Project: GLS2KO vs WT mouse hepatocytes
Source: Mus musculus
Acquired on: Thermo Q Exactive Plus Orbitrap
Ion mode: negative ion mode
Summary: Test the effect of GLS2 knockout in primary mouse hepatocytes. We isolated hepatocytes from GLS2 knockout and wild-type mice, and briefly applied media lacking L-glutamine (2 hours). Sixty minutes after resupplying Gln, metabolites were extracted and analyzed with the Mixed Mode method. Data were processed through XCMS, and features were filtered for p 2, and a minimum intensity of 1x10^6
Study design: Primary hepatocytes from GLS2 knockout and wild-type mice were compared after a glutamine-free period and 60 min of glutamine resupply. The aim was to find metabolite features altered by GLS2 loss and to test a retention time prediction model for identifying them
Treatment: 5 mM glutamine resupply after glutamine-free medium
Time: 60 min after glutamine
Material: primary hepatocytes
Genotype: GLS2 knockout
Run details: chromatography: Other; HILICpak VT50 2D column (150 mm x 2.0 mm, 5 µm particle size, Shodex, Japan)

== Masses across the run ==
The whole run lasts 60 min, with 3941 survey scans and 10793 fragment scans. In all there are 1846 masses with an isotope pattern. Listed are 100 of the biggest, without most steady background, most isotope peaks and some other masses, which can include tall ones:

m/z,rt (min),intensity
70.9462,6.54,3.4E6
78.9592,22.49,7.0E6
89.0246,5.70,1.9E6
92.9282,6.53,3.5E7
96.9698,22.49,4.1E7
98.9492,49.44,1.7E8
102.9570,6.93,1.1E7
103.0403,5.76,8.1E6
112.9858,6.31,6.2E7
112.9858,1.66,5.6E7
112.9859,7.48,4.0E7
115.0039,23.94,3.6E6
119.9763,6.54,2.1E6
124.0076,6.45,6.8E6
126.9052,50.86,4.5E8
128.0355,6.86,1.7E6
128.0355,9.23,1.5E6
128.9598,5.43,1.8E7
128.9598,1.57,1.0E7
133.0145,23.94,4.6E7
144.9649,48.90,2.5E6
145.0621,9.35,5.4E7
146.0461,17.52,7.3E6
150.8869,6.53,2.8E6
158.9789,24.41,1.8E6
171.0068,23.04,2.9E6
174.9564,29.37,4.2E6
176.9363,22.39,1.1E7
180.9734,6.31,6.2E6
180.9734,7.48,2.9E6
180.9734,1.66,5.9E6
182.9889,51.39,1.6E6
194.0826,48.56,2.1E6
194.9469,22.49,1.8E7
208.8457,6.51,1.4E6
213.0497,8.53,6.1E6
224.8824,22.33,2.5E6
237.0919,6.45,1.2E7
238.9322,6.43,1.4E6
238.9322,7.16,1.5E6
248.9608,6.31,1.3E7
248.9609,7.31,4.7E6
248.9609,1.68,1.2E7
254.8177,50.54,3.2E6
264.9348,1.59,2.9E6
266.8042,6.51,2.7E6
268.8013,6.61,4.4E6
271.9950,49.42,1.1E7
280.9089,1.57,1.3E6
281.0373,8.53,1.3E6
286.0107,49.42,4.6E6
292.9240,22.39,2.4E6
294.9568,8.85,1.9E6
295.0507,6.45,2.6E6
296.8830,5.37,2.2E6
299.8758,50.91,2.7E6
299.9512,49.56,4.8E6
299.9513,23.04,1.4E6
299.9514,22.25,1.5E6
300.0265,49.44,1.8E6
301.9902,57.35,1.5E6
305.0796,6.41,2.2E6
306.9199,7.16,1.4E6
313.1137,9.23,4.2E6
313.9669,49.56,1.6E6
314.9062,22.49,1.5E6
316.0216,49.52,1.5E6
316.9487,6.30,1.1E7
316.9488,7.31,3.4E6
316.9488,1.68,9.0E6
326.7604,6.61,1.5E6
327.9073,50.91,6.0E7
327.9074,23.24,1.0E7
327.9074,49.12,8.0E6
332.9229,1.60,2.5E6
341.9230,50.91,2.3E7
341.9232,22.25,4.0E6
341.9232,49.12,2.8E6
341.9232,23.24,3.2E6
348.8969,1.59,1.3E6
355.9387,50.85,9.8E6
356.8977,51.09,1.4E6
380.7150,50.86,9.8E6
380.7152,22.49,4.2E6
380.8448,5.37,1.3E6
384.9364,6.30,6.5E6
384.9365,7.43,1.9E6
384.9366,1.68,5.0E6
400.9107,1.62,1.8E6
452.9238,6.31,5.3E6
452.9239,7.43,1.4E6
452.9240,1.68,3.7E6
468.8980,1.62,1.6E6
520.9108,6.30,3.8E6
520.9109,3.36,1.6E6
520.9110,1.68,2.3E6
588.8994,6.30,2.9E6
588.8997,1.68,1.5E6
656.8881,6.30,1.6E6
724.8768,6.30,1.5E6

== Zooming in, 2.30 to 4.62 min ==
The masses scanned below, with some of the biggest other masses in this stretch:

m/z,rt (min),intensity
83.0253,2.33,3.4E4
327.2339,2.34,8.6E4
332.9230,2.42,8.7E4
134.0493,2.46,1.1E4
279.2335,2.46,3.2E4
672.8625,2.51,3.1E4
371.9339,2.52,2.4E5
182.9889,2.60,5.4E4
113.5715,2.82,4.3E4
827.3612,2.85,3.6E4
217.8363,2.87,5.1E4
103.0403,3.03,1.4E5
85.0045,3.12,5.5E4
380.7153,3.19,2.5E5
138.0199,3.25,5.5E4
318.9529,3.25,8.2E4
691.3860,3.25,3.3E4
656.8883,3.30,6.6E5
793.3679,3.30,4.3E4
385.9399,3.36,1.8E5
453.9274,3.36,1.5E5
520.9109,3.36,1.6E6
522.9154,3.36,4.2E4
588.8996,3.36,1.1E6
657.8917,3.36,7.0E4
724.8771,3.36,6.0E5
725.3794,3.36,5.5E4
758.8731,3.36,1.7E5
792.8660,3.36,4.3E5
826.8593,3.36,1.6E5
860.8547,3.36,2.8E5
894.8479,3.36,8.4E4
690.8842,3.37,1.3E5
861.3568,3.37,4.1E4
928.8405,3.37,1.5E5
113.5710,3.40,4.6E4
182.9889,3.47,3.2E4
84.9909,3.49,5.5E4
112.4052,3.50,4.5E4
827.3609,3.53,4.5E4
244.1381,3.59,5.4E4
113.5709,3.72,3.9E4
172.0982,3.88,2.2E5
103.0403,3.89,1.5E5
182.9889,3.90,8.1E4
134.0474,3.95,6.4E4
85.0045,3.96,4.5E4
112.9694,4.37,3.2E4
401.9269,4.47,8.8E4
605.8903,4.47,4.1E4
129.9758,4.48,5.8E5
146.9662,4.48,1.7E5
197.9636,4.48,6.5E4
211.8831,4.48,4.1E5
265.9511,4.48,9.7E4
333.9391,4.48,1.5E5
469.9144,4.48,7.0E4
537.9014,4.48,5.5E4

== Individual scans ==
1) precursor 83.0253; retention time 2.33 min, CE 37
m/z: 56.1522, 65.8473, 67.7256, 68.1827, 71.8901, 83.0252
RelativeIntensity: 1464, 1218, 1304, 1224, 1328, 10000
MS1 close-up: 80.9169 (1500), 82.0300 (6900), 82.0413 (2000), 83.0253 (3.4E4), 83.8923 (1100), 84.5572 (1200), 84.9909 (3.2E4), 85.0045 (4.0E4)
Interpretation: Ion formula C3H3N2O-; adduct and structure open. May be an in-source fragment.

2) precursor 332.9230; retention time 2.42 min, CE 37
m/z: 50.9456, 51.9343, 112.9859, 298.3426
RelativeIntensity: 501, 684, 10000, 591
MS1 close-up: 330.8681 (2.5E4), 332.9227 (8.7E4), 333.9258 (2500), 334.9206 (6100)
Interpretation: Reads as inorganic or metal-containing ion. Estimated probability 0.65.

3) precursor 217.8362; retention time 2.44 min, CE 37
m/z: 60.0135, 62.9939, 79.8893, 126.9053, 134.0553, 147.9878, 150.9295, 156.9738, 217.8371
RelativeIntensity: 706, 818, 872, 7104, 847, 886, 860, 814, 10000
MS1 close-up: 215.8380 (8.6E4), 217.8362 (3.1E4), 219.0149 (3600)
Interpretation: Reads as inorganic or metal-containing ion. Estimated probability 0.65.

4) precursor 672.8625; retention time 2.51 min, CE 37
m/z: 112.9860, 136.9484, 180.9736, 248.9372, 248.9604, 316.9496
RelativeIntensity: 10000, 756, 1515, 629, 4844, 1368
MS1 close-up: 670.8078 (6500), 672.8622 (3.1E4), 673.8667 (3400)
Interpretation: Reads as inorganic or metal-containing ion. Estimated probability 0.80.

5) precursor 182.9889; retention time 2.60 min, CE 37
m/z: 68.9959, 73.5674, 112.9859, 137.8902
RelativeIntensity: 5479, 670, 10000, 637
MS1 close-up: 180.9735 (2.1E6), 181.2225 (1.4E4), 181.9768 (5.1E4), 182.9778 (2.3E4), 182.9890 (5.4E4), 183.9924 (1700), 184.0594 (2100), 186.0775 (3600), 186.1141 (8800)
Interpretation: Ion formula C3HF6O2-; adduct and structure open. This scan alone may not settle the call. Estimated probability 0.97.
Annotated peaks: 68.9959 CF3- (loss of C2HF3O2); 112.9859 C2F3O2- (loss of CHF3)

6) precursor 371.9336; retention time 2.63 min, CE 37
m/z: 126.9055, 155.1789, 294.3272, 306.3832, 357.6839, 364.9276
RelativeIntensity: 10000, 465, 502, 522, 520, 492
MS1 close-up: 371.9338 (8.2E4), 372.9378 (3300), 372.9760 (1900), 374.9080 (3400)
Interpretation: Reads as inorganic or metal-containing ion. Estimated probability 0.65.

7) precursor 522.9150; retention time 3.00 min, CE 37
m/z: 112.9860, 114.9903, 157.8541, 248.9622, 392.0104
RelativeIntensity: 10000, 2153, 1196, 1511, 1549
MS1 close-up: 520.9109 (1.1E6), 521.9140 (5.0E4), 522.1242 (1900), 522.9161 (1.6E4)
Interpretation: Reads as inorganic or metal-containing ion. Estimated probability 0.80.

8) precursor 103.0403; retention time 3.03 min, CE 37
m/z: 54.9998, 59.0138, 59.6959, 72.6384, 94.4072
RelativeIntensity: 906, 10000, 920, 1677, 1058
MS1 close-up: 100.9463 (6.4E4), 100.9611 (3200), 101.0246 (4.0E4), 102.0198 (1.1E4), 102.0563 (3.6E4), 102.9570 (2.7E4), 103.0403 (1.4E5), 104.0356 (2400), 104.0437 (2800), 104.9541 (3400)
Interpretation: Ion formula C4H7O3-; adduct and structure open. This scan alone may not settle the call. Estimated probability 0.98.
Annotated peaks: 59.0138 C2H3O2- (loss of C2H4O)

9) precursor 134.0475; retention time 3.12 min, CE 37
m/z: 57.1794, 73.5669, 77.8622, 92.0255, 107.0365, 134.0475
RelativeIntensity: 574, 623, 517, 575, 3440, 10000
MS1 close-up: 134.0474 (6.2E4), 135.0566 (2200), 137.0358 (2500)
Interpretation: Ion formula C5H4N5-; adduct and structure open. Estimated probability 1.00.
Annotated peaks: 92.0255 C4H2N3- (loss of CH2N2); 107.0365 C4H3N4- (loss of HCN); 134.0475 precursor

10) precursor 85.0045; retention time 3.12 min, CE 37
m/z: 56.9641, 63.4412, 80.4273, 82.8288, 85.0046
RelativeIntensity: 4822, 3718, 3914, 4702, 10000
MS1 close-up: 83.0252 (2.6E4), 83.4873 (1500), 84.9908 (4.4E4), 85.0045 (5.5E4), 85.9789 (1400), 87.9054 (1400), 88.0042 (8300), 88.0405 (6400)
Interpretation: Ion formula C2HN2O2-; adduct and structure open. Another ion of the same compound would help confirm this. Some main peaks are unassigned, so the spectrum may be mixed.

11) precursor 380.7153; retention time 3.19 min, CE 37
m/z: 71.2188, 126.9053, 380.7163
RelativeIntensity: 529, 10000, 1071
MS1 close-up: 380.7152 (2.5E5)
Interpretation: Reads as inorganic or metal-containing ion. This scan alone may not settle the call. Estimated probability 0.78.

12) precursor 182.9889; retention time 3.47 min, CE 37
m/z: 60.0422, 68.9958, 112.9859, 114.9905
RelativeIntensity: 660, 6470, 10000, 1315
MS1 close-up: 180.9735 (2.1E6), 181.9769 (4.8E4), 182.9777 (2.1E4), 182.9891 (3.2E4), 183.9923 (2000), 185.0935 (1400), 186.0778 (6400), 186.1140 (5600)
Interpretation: Ion formula C3HF6O2-; adduct and structure open. Estimated probability 0.99. Likely class: Organooxygen compounds.
Annotated peaks: 68.9958 CF3- (loss of C2HF3O2); 112.9859 C2F3O2- (loss of CHF3)

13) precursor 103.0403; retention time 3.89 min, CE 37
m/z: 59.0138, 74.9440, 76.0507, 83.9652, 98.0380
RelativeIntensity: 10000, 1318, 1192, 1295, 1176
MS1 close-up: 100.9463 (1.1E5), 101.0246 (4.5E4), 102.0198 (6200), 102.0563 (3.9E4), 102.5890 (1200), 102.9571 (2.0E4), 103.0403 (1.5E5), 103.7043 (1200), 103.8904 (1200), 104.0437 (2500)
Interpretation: Ion formula C4H7O3-; adduct and structure open. Estimated probability 1.00.
Annotated peaks: 59.0138 C2H3O2- (loss of C2H4O)

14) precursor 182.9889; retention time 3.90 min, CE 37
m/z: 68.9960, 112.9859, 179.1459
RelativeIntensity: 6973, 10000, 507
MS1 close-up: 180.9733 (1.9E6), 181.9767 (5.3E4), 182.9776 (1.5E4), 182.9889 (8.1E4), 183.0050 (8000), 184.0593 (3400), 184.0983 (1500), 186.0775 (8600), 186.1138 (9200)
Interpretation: Ion formula C3HF6O2-; adduct and structure open. Estimated probability 0.99.
Annotated peaks: 68.9960 CF3- (loss of C2HF3O2); 112.9859 C2F3O2- (loss of CHF3)

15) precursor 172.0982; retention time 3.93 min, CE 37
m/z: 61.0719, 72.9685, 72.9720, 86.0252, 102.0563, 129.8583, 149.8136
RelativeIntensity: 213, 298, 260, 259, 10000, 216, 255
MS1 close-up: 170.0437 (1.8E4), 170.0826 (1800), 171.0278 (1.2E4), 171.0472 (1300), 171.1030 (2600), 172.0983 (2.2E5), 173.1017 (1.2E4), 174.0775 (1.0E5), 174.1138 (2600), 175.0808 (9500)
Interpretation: C8H14NO3-; most likely C8H15NO3 as [M-H]-. No structure assigned. Estimated probability 0.95.
Annotated peaks: 102.0563 C4H8NO2- (loss of C4H6O)

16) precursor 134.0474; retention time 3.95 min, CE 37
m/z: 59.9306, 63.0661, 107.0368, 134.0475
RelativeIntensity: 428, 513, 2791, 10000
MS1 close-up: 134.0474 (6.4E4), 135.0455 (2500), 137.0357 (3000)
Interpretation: Ion formula C5H4N5-; adduct and structure open. Estimated probability 1.00.
Annotated peaks: 107.0368 C4H3N4- (loss of HCN); 134.0475 precursor

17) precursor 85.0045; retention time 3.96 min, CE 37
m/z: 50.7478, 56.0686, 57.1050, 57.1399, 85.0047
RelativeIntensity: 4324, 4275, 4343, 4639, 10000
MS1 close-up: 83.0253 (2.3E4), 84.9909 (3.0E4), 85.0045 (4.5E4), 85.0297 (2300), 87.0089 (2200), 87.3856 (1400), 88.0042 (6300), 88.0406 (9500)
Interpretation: Ion formula C2HN2O2-; adduct and structure open. This scan alone may not settle the call. Some main peaks are unassigned, so the spectrum may be mixed.

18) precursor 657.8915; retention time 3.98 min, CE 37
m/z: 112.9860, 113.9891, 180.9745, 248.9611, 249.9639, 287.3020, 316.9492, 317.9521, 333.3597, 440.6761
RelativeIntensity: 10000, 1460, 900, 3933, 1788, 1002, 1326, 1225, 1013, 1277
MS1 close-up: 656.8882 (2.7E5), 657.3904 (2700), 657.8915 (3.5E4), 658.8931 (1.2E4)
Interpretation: Reads as inorganic or metal-containing ion. Estimated probability 0.80.

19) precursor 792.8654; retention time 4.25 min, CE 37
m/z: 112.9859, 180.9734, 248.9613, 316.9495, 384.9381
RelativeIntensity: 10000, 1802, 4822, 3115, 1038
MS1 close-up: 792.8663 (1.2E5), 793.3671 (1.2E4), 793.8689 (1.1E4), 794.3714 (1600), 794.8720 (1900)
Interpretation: Likely salt cluster ion: C12H8O20F6Na9-. Estimated probability 0.64.

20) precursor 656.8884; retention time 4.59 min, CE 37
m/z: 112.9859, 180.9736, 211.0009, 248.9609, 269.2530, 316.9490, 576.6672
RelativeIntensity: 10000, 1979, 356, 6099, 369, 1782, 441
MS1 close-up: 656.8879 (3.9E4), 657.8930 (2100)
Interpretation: Reads as inorganic or metal-containing ion. Estimated probability 0.80.

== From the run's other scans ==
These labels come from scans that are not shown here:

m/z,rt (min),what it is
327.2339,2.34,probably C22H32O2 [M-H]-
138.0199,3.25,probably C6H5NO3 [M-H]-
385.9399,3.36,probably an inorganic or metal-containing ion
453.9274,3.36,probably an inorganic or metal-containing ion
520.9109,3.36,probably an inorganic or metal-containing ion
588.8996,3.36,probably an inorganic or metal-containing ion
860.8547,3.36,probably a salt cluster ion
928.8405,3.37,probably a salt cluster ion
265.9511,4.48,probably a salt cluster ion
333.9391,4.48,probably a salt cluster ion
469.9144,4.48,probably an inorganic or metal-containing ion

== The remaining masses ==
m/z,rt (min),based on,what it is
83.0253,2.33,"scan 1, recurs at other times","probably C3H3N2O- (perhaps background, or a peak's tail)"
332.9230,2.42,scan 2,probably an inorganic or metal-containing ion
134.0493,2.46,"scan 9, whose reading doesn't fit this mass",unknown
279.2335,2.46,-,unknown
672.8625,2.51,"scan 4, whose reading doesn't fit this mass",unknown
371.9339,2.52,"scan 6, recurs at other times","probably an inorganic or metal-containing ion (perhaps background, or a peak's tail)"
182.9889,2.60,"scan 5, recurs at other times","probably C3HF6O2- (perhaps background, or a peak's tail)"
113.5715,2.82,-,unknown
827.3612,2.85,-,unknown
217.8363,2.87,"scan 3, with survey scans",probably an isotope peak of 215.8381
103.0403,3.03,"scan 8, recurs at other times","probably C4H7O3- (perhaps background, or a peak's tail)"
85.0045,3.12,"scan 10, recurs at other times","probably C2HN2O2- (the spectrum may be mixed) (perhaps background, or a peak's tail)"
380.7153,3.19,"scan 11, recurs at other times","probably an inorganic or metal-containing ion (perhaps background, or a peak's tail)"
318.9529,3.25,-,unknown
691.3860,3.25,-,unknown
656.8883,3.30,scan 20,probably an inorganic or metal-containing ion
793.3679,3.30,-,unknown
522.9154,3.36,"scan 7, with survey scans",probably an isotope peak of 520.9109
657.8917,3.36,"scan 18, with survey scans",probably an isotope peak of 656.8883
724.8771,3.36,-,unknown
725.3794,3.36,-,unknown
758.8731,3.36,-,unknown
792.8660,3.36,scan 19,probably a salt cluster ion
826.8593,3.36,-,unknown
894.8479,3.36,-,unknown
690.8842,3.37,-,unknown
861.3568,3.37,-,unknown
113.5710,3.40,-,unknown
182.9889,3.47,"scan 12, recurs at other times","C3HF6O2- (perhaps background, or a peak's tail)"
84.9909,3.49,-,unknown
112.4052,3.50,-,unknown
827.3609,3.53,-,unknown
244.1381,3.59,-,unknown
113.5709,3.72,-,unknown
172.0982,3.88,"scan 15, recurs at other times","probably C8H15NO3 [M-H]- (perhaps background, or a peak's tail)"
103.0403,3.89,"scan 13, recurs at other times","C4H7O3- (perhaps background, or a peak's tail)"
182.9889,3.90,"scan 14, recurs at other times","C3HF6O2- (perhaps background, or a peak's tail)"
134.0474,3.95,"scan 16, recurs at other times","C5H4N5- (perhaps background, or a peak's tail)"
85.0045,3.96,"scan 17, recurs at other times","probably C2HN2O2- (the spectrum may be mixed) (perhaps background, or a peak's tail)"
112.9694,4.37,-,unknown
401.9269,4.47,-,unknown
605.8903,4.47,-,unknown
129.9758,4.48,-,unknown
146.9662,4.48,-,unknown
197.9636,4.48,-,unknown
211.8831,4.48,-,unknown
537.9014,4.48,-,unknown